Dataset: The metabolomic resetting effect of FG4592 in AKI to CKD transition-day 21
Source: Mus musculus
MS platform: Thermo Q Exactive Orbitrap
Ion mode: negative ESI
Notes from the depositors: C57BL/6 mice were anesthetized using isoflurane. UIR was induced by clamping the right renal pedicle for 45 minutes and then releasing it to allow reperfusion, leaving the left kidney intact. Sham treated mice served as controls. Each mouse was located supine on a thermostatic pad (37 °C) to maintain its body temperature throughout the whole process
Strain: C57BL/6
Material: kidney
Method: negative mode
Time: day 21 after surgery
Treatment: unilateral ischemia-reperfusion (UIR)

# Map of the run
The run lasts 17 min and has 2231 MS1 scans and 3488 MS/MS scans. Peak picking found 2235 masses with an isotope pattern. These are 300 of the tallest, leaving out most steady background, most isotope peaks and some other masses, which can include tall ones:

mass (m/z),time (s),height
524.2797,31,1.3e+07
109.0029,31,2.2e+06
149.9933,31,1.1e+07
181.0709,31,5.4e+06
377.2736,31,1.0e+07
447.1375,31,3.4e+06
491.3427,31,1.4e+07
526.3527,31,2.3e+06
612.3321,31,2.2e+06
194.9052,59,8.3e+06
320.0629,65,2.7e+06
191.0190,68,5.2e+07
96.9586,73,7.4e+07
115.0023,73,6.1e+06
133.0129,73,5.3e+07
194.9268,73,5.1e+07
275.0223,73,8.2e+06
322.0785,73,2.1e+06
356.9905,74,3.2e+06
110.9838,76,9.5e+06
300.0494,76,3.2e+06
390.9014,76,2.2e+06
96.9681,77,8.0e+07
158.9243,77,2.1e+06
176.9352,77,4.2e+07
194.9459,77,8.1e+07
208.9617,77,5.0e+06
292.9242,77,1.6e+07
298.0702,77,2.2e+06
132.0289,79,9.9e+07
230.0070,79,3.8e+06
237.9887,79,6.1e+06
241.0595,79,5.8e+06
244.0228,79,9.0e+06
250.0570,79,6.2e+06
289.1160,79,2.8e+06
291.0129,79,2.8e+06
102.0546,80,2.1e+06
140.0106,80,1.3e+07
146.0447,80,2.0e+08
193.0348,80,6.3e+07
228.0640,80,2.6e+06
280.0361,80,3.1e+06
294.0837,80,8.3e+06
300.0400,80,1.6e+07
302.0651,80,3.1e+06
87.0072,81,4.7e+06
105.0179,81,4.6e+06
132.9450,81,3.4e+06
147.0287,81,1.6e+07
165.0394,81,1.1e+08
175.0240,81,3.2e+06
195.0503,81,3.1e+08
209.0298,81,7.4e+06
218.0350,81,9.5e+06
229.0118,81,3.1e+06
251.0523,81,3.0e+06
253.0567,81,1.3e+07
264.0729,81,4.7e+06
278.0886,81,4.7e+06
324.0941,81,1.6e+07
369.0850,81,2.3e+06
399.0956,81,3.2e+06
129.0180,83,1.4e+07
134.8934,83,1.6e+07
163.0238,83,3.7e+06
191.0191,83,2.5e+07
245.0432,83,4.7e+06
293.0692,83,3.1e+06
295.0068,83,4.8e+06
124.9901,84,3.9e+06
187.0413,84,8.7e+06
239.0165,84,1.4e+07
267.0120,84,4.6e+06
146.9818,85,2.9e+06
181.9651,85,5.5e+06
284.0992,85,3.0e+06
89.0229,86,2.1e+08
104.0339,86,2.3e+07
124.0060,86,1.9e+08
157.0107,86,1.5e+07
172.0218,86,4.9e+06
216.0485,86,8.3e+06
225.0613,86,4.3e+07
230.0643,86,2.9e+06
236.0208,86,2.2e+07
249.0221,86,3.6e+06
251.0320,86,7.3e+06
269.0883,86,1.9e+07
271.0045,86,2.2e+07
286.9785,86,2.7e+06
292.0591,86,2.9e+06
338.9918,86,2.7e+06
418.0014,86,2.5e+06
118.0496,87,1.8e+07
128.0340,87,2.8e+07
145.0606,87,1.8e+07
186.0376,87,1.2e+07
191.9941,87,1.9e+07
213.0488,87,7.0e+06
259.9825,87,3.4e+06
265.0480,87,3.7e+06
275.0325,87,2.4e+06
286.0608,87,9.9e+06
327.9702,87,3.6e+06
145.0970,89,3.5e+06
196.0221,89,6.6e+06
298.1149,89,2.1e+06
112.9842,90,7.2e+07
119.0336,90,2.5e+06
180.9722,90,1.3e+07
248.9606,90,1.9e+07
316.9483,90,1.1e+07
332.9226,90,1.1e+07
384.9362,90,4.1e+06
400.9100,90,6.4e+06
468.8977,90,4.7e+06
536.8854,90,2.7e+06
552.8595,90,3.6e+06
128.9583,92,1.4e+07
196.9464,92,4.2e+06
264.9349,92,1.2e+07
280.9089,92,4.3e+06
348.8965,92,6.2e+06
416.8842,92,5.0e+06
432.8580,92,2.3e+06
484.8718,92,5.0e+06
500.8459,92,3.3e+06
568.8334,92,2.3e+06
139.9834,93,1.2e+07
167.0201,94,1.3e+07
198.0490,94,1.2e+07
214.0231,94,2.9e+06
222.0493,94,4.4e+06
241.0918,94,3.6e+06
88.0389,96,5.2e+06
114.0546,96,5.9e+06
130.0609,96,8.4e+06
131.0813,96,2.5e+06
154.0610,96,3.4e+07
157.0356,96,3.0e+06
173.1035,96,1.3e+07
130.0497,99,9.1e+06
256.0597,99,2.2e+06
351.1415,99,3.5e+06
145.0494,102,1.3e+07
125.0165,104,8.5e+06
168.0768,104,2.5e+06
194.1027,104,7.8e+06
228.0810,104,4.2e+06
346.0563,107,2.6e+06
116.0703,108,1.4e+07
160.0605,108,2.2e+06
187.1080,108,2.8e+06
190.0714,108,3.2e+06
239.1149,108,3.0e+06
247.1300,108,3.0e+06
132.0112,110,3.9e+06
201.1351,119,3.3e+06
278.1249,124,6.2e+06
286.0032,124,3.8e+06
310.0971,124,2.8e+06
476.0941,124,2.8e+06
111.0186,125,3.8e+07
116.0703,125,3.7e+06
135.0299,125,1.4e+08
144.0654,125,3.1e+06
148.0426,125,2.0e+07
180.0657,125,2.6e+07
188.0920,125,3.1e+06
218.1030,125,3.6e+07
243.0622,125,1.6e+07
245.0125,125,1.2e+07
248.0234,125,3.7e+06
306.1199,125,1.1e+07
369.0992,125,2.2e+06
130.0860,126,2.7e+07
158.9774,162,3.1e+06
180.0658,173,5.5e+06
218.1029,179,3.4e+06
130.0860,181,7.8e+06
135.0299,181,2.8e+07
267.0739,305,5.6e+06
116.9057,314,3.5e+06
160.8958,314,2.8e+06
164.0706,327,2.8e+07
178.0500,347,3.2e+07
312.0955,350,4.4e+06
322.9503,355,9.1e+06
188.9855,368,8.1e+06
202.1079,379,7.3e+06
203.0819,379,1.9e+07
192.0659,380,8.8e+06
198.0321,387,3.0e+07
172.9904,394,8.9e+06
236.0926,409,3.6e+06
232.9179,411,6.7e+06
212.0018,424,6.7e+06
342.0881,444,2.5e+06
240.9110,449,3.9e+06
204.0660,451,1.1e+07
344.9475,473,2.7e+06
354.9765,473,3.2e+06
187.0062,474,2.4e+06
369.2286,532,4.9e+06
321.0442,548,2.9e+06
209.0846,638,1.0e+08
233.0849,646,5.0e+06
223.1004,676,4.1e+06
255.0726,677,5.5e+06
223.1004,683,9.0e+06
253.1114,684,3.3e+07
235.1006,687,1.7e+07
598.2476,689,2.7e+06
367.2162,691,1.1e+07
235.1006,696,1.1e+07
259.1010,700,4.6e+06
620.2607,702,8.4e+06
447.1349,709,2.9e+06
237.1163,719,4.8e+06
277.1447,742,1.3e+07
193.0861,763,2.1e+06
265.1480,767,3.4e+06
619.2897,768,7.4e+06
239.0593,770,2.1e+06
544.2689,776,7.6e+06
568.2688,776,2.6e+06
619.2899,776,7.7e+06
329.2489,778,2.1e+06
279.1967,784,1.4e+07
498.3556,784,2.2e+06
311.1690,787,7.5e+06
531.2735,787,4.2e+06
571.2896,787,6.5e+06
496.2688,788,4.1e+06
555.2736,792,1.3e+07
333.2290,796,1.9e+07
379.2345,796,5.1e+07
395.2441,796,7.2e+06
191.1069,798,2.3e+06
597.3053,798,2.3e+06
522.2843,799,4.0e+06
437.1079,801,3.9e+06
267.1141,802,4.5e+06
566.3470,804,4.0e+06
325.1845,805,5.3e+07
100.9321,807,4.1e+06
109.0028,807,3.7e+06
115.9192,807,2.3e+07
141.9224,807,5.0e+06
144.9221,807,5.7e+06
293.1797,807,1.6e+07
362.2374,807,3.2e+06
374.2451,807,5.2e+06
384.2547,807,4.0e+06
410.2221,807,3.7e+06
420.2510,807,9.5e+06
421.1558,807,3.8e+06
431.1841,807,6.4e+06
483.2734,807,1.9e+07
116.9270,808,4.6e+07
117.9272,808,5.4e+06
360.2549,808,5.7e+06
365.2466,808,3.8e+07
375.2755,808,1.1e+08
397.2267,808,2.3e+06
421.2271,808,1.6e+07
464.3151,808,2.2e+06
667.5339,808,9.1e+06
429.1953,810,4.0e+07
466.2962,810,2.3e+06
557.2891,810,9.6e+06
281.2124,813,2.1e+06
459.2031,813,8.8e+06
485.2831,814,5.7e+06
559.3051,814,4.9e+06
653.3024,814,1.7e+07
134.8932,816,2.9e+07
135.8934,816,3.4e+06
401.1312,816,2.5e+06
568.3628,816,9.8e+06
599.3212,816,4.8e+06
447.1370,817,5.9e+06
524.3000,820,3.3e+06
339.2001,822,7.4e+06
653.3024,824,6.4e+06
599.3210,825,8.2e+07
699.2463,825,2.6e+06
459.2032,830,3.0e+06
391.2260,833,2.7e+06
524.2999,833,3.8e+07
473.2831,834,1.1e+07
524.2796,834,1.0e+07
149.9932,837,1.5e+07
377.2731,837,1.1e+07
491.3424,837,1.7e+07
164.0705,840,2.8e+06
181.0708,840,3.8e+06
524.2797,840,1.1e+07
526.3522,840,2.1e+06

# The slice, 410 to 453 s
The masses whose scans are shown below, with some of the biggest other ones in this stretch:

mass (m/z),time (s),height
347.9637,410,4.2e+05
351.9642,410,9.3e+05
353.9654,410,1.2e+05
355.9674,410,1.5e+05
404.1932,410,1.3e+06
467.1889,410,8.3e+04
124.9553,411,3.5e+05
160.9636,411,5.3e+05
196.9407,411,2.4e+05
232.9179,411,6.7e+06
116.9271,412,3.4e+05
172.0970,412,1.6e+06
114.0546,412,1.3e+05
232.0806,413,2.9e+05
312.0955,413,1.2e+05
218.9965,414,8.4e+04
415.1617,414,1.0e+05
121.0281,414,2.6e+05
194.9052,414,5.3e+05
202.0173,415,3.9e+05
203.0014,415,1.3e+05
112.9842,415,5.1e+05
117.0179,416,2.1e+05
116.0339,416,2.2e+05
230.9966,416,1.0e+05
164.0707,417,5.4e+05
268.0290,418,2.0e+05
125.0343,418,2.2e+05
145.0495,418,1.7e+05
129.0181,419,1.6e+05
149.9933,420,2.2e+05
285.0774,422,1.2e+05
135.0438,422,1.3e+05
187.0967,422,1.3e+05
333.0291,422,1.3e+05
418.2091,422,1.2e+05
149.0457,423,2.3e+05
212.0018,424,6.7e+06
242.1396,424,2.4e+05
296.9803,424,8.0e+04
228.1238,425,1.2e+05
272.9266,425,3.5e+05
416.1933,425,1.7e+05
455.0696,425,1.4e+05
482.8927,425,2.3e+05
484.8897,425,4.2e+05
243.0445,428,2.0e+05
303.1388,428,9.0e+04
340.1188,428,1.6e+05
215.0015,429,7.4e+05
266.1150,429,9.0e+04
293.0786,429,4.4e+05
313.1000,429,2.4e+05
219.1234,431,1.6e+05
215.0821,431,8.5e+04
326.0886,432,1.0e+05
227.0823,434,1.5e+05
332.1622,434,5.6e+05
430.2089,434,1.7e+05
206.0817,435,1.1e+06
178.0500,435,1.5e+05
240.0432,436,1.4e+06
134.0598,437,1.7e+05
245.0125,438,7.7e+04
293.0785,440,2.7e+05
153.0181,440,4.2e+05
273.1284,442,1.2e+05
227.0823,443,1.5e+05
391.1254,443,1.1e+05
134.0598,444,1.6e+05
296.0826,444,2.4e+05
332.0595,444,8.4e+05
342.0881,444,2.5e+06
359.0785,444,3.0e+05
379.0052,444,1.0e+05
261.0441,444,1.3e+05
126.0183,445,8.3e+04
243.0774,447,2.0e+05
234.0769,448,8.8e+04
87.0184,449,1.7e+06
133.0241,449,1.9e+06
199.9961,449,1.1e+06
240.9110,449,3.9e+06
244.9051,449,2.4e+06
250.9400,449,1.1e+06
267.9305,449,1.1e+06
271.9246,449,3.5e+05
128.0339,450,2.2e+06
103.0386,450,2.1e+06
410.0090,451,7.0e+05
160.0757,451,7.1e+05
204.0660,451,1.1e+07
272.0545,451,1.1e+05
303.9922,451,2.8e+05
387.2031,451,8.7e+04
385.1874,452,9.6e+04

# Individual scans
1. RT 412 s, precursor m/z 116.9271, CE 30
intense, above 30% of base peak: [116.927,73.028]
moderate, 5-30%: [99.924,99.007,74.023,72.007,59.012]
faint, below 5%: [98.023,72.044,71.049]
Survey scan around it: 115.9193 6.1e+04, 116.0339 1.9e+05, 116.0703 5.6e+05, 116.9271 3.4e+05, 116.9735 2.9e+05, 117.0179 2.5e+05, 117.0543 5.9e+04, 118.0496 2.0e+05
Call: Unassigned. The spectrum may be mixed.

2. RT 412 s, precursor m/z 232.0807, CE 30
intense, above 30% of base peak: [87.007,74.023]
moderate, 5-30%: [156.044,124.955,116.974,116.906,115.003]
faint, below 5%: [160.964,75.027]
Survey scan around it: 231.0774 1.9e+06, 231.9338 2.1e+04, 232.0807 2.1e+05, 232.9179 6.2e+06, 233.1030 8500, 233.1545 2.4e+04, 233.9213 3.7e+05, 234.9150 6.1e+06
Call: Ranked ion formulas (unconfirmed): C9H14NO6-, score 0.81. If right, neutral C9H15NO6, [M-H]-. Under C9H14NO6-: fragments: 115.003 C4H3O4-, 87.007 C3H3O3-, 74.023 C2H4NO2-.

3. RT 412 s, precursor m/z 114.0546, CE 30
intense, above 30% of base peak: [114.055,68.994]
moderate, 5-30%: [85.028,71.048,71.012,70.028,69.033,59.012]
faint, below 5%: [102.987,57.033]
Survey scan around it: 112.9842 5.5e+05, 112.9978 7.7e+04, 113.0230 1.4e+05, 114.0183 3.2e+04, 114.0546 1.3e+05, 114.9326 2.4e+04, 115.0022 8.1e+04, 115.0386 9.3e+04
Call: Likely formula C5H9NO2 ([M-H]-, ion C5H8NO2-).

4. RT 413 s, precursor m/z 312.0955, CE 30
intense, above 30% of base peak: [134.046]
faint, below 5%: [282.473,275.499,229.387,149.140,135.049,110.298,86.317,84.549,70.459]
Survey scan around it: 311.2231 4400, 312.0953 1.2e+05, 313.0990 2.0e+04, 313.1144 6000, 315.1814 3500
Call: Ion formula probably C11H14N5O6-. Estimated probability 0.51.

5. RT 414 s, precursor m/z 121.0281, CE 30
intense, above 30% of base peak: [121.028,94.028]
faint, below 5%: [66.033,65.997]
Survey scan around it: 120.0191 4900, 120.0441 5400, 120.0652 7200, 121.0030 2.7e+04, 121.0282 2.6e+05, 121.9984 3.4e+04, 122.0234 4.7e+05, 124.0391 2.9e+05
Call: Ion formula probably C7H5O2-.

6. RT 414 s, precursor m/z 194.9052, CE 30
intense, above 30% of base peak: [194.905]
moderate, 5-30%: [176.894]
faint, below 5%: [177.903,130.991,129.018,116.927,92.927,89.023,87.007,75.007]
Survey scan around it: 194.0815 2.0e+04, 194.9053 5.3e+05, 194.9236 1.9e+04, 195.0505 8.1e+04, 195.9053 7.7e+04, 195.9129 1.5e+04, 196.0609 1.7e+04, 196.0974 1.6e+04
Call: Reads as inorganic or metal-containing ion. Estimated probability 0.80.

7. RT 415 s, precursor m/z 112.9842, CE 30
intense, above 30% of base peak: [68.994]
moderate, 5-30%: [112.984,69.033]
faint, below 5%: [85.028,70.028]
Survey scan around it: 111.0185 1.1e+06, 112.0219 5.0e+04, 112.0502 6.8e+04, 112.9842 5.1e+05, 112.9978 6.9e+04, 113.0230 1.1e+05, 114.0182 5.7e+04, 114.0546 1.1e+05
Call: [M-H]- of C2HF3O2, probably Trifluoroacetic acid, O=C(O)C(F)(F)F. Estimated probability 0.82. Likely class: Carboxylic acids and derivatives.
Candidates for C2HF3O2 [M-H]-, with the chance of each:
- Trifluoroacetic acid, O=C(O)C(F)(F)F: 0.82
- none of these: 0.18
Fragment ions:
- 68.994 CF3- (CO2 lost)
- 112.984 C2F3O2- precursor

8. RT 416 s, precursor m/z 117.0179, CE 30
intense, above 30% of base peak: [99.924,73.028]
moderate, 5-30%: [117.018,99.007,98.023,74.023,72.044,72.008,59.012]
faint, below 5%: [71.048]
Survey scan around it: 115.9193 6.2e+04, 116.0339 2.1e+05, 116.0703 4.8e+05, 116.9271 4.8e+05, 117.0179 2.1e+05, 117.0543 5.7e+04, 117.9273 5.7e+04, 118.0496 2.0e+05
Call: Losses from the precursor: CO2 to 73.028. Small ions: 73.028 C3H5O2-, 72.008 C2H2NO2-, 59.012 C2H3O2-. The spectrum may be mixed.

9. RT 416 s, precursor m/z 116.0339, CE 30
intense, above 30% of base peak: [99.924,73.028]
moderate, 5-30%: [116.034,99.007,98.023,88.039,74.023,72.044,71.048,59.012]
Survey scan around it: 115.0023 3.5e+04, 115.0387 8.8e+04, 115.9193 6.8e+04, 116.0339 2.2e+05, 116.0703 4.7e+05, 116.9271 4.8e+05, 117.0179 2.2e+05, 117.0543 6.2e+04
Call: Losses from the precursor: HNCO to 73.028. Small ions: 88.039 C3H6NO2-, 74.023 C2H4NO2-, 73.028 C3H5O2-, 72.044 C3H6NO-, 59.012 C2H3O2-. The spectrum may be mixed.

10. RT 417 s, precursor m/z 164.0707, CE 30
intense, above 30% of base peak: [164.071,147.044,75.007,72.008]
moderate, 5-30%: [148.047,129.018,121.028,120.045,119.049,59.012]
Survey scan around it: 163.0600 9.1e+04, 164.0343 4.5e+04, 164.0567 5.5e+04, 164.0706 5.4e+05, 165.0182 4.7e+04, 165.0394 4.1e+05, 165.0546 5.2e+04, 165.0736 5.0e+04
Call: Tentatively Phenylalanine, NC(Cc1ccccc1)C(=O)O (C9H11NO2, [M-H]-). Estimated probability 0.53. Likely class: Carboxylic acids and derivatives.
Candidates for C9H11NO2 [M-H]-, with the chance of each:
- Phenylalanine, NC(Cc1ccccc1)C(=O)O: 0.53
- none of these: 0.47
Fragment ions:
- 59.012 C2H3O2- (C7H7N lost)
- 72.008 C2H2NO2- (C7H8 lost)
- 119.049 C8H7O- (CH3NO lost)
- 120.045 C7H6NO- (C2H4O lost)
- 121.028 C7H5O2- (C2H5N lost)
- 147.044 C9H7O2- (NH3 lost)
- 164.071 C9H10NO2- precursor

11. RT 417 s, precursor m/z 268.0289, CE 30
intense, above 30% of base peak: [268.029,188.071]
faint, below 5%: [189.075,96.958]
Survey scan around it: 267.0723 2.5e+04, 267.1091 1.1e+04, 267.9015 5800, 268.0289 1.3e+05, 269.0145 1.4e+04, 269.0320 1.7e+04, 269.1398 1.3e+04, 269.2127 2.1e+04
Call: Losses from the precursor: SO3 to 188.071. Ranked ion formulas (unconfirmed): C8H14NO5S2-, score 0.17; C12H12ClNO2P-, score 0.10.

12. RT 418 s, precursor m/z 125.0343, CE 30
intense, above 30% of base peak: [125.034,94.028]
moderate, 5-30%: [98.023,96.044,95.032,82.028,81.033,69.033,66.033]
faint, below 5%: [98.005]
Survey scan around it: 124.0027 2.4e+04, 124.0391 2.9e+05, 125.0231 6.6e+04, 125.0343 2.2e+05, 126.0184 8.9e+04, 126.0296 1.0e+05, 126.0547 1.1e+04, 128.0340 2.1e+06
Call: Likely formula C5H6N2O2 ([M-H]-, ion C5H5N2O2-).

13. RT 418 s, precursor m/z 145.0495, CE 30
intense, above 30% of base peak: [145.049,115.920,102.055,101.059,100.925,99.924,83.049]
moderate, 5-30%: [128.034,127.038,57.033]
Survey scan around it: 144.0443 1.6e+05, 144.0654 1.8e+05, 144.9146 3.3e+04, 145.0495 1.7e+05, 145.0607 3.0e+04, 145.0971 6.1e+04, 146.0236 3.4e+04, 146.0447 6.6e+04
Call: Losses from the precursor: H2O to 127.038, CO2 to 101.059. Small ions: 57.033 C3H5O-. The spectrum may be mixed.

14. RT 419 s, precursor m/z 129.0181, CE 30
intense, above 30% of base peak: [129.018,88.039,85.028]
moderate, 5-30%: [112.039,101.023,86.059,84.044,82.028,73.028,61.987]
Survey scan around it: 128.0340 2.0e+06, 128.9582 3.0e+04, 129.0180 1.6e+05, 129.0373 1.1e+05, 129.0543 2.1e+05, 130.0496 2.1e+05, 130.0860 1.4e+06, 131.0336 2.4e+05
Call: The ion is C5H5O4-. This scan alone may not settle the call. The spectrum may be mixed.

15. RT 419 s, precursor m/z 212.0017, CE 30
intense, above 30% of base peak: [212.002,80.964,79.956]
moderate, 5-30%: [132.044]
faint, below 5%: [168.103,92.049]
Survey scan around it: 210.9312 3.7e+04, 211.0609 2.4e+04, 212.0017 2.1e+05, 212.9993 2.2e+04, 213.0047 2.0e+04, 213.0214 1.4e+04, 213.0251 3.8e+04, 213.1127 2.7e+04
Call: Tentatively Indoxyl sulfate, O=S(=O)(O)Oc1c[nH]c2ccccc12 (C8H7NO4S, [M-H]-). Estimated probability 0.64. Likely class: Organic sulfuric acids and derivatives.
Candidates for C8H7NO4S [M-H]-, with the chance of each:
- Indoxyl sulfate, O=S(=O)(O)Oc1c[nH]c2ccccc12: 0.64
- O=S(=O)(O)Oc1ccc2[nH]ccc2c1 (in silico): 0.03
- none of these: 0.33
Fragment ions:
- 80.964 HO3S- (C8H5NO lost)
- 132.044 C8H6NO- (SO3 lost)
- 212.002 C8H6NO4S- precursor

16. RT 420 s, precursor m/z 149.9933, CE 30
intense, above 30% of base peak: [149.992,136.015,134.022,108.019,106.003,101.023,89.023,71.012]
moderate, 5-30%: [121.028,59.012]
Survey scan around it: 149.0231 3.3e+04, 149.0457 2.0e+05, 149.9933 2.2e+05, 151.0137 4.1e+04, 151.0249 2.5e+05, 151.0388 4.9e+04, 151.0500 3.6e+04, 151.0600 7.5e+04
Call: Losses from the precursor: CO2 to 106.003. Small ions: 89.023 C3H5O3-, 71.012 C3H3O2-, 59.012 C2H3O2-. Commonly read as 89.023 (lactate), though other structures fit.

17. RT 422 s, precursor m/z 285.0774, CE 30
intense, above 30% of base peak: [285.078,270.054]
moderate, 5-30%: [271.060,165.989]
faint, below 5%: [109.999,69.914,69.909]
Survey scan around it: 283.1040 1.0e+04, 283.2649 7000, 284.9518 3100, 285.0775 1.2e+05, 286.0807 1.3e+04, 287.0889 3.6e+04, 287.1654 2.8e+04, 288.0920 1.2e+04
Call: Probably not a sample metabolite as such: iron adduct ion, FeC13H20NONa-. Estimated probability 0.64.

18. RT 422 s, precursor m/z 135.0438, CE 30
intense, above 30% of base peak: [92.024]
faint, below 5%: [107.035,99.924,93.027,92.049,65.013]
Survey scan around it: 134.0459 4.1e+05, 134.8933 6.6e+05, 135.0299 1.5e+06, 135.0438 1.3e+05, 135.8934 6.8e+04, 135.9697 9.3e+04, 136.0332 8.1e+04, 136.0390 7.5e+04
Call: Likely formula C8H8O2 ([M-H]-, ion C8H7O2-). The spectrum may be mixed.

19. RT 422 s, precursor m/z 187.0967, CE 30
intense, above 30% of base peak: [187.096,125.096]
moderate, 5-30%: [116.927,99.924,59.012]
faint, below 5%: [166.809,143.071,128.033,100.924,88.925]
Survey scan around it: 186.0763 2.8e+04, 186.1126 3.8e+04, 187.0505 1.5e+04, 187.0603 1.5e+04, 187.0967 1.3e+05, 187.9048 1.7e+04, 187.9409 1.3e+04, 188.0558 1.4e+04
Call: Tentatively Azelaic acid, O=C(O)CCCCCCCC(=O)O (C9H16O4, [M-H]-). Estimated probability 0.53. Likely class: Fatty Acyls.
Candidates for C9H16O4 [M-H]-, with the chance of each:
- Azelaic acid, O=C(O)CCCCCCCC(=O)O: 0.53
- 3-ethylheptanedioic acid, CCC(CCCC(=O)O)CC(=O)O: 0.06
- 3,4-dimethylheptanedioic acid, CC(CCC(=O)O)C(C)CC(=O)O: 0.05
- none of these: 0.36
Fragment ions:
- 59.012 C2H3O2- (C7H12O2 lost)
- 125.096 C8H13O- (CH2O3 lost)
- 187.096 C9H15O4- precursor

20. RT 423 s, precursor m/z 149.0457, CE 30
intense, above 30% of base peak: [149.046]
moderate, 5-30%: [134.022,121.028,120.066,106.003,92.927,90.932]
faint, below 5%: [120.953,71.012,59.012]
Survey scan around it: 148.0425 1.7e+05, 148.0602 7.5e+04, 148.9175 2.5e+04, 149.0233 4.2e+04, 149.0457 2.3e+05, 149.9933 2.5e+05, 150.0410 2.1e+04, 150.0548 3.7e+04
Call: Ion formula probably C6H5N4O-. Estimated probability 0.64.
Fragment ions:
- 106.003 C4N3O- (C2H5N lost)
- 149.046 C6H5N4O- precursor

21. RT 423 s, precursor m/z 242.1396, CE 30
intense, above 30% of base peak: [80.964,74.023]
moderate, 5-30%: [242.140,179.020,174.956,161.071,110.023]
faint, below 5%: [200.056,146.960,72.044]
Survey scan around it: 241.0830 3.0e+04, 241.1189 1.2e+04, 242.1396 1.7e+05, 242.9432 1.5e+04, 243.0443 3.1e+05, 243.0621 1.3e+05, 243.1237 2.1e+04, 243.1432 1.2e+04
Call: Likely formula C12H21NO4 ([M-H]-, ion C12H20NO4-). Estimated probability 0.91. Likely class: Carboxylic acids and derivatives. This scan alone may not settle the call.
Fragment ions:
- 74.023 C2H4NO2- (C10H16O2 lost)
- 110.023 C5H4NO2- (C7H16O2 lost)
- 242.140 C12H20NO4- precursor

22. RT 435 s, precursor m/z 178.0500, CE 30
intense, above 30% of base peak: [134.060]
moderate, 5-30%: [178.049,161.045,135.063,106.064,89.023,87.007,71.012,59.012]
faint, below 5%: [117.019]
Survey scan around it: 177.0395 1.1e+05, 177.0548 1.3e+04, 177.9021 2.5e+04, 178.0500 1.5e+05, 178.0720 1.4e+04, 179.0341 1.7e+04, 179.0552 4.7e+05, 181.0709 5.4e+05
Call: Losses from the precursor: CO2 to 134.060. Small ions: 71.012 C3H3O2-, 59.012 C2H3O2-.

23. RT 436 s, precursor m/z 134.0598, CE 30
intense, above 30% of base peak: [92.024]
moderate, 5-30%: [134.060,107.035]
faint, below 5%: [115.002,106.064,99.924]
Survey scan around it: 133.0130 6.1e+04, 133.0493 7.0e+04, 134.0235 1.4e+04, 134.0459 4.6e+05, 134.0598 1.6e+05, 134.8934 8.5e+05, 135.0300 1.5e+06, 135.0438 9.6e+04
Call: Ion formula probably C8H8NO-. The spectrum may be mixed.

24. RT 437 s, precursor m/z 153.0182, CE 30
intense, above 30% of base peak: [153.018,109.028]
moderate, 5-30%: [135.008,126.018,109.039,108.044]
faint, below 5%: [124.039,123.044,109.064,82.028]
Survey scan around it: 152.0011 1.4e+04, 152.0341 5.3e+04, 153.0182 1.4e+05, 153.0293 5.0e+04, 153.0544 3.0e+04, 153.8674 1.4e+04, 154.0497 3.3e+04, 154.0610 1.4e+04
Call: Likely formula C7H6O4 ([M-H]-, ion C7H5O4-). Estimated probability 0.86. Likely class: Benzene and substituted derivatives.
Candidates for C7H6O4 [M-H]-, with the chance of each:
- 2-hydroxy-4-oxocyclohexa-1,5-diene-1-carboxylic acid, O=C1C=CC(C(=O)O)=C(O)C1: 0.16
- 2,3-Dihydroxybenzoic acid, O=C(O)c1cccc(O)c1O: 0.04
- 2,6-Dihydroxybenzoic acid, O=C(O)c1c(O)cccc1O: 0.04
- none of these: 0.76
Fragment ions:
- 109.028 C6H5O2- (CO2 lost)
- 153.018 C7H5O4- precursor

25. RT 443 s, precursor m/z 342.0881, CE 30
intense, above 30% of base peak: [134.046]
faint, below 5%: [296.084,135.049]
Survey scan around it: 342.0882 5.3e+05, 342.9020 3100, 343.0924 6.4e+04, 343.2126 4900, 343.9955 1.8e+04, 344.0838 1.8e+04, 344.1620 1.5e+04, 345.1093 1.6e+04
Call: [M+HCOO]- of C11H15N5O3S, probably 5'-methylthioadenosine, CSCC1OC(n2cnc3c(N)ncnc32)C(O)C1O. Estimated probability 0.82.
Candidates for C11H15N5O3S [M+HCOO]-, with the chance of each:
- 5'-methylthioadenosine, CSCC1OC(n2cnc3c(N)ncnc32)C(O)C1O: 0.82
- none of these: 0.18

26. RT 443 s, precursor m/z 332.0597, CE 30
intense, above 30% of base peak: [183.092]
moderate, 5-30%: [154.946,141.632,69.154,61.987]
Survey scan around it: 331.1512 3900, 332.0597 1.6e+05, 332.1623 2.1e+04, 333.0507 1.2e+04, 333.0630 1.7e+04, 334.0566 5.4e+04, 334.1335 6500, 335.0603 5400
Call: Elutes with scan 25, and the two masses fit one molecule, C11H15N5O3S, as [M+HCOO]- there and [M+Cl]- here. The ion is then C11H15ClN5O3S-.
Fragment ions:
- 183.092 C9H15N2S- (C2ClN3O3 lost)

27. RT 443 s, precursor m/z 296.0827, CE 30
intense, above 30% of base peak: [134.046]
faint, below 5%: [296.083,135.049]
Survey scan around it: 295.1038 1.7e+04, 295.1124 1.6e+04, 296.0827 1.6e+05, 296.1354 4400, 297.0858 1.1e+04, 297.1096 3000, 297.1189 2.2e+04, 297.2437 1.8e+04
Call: Comes out with scan 25, and together they fit one molecule, C11H15N5O3S, as [M+HCOO]- there and [M-H]- here. Likely 5'-methylthioadenosine, CSCC1OC(n2cnc3c(N)ncnc32)C(O)C1O or a close isomer (C11H15N5O3S, [M-H]-). Estimated probability 0.75.
Candidates for C11H15N5O3S [M-H]-, with the chance of each:
- 5'-methylthioadenosine, CSCC1OC(n2cnc3c(N)ncnc32)C(O)C1O: 0.21
- none of these: 0.79
Fragment ions:
- 134.046 C5H4N5- (C6H10O3S lost)
- 296.083 C11H14N5O3S- precursor

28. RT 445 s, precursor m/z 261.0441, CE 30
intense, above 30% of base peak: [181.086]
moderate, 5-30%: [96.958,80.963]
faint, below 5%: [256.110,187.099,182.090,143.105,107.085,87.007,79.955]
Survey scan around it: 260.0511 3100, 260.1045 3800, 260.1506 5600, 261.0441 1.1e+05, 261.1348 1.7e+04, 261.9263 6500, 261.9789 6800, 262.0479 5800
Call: Ion formula probably C10H13O6S-. Estimated probability 0.89.
Fragment ions:
- 80.963 HO3S- (C10H12O3 lost)
- 96.958 HO4S- (C10H12O2 lost)
- 181.086 C10H13O3- (SO3 lost)

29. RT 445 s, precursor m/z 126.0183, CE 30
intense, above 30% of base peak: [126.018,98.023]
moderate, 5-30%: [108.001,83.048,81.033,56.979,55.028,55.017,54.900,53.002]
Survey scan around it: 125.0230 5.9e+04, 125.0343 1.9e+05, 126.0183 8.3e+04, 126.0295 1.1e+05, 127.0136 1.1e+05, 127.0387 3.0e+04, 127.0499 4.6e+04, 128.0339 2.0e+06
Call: Likely formula C5H5NO3 ([M-H]-, ion C5H4NO3-). Estimated probability 0.76. The spectrum may be mixed.
Fragment ions:
- 53.002 C3HO- (C2H3NO2 lost)
- 55.017 C3H3O- (C2HNO2 lost)
- 98.023 C4H4NO2- (CO lost)
- 126.018 C5H4NO3- precursor

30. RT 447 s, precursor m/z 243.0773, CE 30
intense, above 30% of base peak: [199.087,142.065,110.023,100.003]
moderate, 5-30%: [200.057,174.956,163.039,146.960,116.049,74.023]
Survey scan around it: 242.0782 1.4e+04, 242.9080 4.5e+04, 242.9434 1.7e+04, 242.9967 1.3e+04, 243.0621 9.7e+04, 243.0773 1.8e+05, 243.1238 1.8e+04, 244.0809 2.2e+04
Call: Losses from the precursor: CO2 to 199.087. Ranked ion formulas (unconfirmed): C13H11N2O3-, score 0.68. If right, neutral C13H12N2O3, [M-H]-. Under C13H11N2O3-: fragments: 199.087 C12H11N2O-, 163.039 C9H7O3-, 142.065 C10H8N-, 116.049 C8H6N-, 110.023 C5H4NO2-, 100.003 C3H2NO3-, 74.023 C2H4NO2-. The spectrum may be mixed.

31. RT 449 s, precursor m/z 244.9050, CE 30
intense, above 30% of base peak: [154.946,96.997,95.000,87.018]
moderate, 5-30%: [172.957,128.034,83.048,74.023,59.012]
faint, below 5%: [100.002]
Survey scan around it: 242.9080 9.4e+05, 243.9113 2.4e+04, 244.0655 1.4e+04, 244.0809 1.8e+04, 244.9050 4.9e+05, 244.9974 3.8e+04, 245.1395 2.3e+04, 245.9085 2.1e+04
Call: No confident match or formula.

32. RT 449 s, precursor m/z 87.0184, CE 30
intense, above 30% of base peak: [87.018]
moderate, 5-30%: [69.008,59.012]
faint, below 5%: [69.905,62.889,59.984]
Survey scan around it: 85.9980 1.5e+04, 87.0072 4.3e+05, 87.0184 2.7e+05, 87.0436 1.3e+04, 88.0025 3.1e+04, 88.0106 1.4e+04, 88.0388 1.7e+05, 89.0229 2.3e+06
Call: Losses from the precursor: H2O to 69.008. Small ions: 69.008 C2HN2O-, 59.012 C2H3O2-. The spectrum may be mixed.

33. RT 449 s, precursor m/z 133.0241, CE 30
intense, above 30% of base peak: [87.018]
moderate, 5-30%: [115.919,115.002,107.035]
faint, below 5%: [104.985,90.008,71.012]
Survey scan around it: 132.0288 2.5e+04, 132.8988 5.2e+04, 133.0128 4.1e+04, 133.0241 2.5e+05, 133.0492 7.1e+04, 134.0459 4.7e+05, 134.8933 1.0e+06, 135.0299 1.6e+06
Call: Losses from the precursor: CH2O2 to 87.018. Ranked ion formulas (unconfirmed): C3H5N2O4-, score 0.82.

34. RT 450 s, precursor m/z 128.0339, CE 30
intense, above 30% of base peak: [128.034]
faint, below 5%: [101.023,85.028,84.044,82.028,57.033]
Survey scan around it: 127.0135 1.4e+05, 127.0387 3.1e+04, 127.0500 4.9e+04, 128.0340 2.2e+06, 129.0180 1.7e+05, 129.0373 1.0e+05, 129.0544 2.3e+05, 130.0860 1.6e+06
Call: The ion is C5H6NO3-. Estimated probability 0.92.
Fragment ions:
- 57.033 C3H5O- (C2HNO2 lost)
- 82.028 C4H4NO- (CH2O2 lost)
- 84.044 C4H6NO- (CO2 lost)
- 85.028 C4H5O2- (HNCO lost)
- 101.023 C4H5O3- (HCN lost)
- 128.034 C5H6NO3- precursor

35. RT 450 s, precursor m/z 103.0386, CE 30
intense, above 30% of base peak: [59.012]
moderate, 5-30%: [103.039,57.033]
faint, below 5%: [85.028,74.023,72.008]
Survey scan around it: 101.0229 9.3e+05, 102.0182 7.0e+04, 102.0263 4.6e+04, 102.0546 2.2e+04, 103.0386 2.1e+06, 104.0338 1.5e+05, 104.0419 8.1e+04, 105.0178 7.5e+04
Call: The ion is C4H7O3-. Estimated probability 1.00.
Fragment ions:
- 57.033 C3H5O- (CH2O2 lost)
- 59.012 C2H3O2- (C2H4O lost)
- 103.039 C4H7O3- precursor

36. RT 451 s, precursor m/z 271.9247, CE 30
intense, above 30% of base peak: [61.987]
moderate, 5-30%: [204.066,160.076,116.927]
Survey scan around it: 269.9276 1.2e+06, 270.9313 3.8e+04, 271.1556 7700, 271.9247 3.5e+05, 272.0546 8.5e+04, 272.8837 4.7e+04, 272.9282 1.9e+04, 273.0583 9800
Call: Reads as inorganic or metal-containing ion. Estimated probability 0.80.

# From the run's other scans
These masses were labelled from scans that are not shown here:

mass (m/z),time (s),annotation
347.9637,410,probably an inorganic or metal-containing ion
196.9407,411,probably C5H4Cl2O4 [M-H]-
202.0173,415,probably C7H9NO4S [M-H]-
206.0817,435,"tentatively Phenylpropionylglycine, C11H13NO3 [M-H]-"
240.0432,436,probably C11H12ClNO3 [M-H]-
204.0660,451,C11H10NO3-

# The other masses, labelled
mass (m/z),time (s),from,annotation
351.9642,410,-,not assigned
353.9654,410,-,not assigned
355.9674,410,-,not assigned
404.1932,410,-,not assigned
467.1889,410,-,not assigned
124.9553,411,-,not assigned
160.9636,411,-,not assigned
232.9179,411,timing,probably [M+Cl]- of the molecule that gives 196.9407 (C5H4Cl2O4)
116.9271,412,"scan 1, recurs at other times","not assigned (perhaps background, or a peak's tail)"
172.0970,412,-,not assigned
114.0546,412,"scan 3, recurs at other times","probably C5H9NO2 [M-H]- (perhaps background, or a peak's tail)"
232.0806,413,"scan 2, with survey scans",probably an isotope peak of 231.0773
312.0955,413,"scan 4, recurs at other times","tentatively C11H14N5O6- (perhaps background, or a peak's tail)"
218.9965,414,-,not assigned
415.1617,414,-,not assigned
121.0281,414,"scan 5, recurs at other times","tentatively C7H5O2- (perhaps background, or a peak's tail)"
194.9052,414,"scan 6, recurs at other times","probably an inorganic or metal-containing ion (perhaps background, or a peak's tail)"
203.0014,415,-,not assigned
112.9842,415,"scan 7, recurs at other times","likely Trifluoroacetic acid, C2HF3O2 [M-H]-, usually a lab contaminant (perhaps background, or a peak's tail)"
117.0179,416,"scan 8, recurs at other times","not assigned (perhaps background, or a peak's tail)"
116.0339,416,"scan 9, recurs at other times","not assigned (perhaps background, or a peak's tail)"
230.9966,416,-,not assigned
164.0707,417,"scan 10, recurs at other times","tentatively Phenylalanine, C9H11NO2 [M-H]- (perhaps background, or a peak's tail)"
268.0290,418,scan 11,not assigned
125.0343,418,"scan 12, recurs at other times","probably C5H6N2O2 [M-H]- (perhaps background, or a peak's tail)"
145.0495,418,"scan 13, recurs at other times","not assigned (perhaps background, or a peak's tail)"
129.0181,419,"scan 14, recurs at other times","probably C5H5O4- (the spectrum may be mixed) (perhaps background, or a peak's tail)"
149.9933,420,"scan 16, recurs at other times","not assigned (perhaps background, or a peak's tail)"
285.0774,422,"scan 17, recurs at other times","probably an iron adduct ion (perhaps background, or a peak's tail)"
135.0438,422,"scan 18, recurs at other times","probably C8H8O2 [M-H]- (the spectrum may be mixed) (perhaps background, or a peak's tail)"
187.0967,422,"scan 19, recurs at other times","tentatively Azelaic acid, C9H16O4 [M-H]- (perhaps background, or a peak's tail)"
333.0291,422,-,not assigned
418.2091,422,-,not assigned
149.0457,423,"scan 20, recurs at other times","tentatively C6H5N4O- (perhaps background, or a peak's tail)"
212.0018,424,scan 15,"tentatively Indoxyl sulfate, C8H7NO4S [M-H]-"
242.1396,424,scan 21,probably C12H21NO4 [M-H]-
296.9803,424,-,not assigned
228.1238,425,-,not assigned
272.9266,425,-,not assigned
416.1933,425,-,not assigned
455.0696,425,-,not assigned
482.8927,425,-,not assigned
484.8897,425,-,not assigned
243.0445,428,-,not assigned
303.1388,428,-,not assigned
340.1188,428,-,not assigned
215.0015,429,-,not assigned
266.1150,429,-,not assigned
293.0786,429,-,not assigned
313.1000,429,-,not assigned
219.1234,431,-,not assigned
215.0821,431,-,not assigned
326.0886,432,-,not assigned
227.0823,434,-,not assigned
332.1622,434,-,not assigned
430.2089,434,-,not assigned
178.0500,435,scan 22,not assigned
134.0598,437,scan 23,tentatively C8H8NO- (the spectrum may be mixed)
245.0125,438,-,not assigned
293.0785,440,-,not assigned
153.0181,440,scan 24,probably C7H6O4 [M-H]-
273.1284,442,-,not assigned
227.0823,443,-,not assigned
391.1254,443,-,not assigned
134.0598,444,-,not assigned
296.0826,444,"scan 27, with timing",probably [M-H]- of the molecule that gives 342.0881 (likely 5'-methylthioadenosine)
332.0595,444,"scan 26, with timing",probably [M+Cl]- of the molecule that gives 342.0881 (likely 5'-methylthioadenosine)
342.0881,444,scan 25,"likely 5'-methylthioadenosine, C11H15N5O3S [M+HCOO]-"
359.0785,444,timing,probably [M+NO3]- of the molecule that gives 342.0881 (likely 5'-methylthioadenosine)
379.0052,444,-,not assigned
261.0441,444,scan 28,tentatively C10H13O6S-
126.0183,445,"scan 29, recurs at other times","probably C5H5NO3 [M-H]- (the spectrum may be mixed) (perhaps background, or a peak's tail)"
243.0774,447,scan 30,not assigned
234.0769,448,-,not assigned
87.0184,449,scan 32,not assigned
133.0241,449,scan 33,not assigned
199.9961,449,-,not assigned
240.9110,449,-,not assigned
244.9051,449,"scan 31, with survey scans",probably an isotope peak of 242.9081
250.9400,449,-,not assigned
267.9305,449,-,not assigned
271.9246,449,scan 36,probably an inorganic or metal-containing ion
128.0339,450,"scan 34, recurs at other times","C5H6NO3- (perhaps background, or a peak's tail)"
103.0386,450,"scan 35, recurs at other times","C4H7O3- (perhaps background, or a peak's tail)"
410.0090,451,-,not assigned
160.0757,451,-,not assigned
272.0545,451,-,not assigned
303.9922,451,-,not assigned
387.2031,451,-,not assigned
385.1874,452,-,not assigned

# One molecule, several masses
- At 411 s, 2 masses probably come from one molecule, C5H4Cl2O4: 196.9407 [M-H]- and 232.9179 [M+Cl]-.
- At 444 s, 4 masses probably come from one molecule, likely 5'-methylthioadenosine (C11H15N5O3S): 342.0881 [M+HCOO]-, 296.0826 [M-H]-, 332.0595 [M+Cl]- and 359.0785 [M+NO3]-.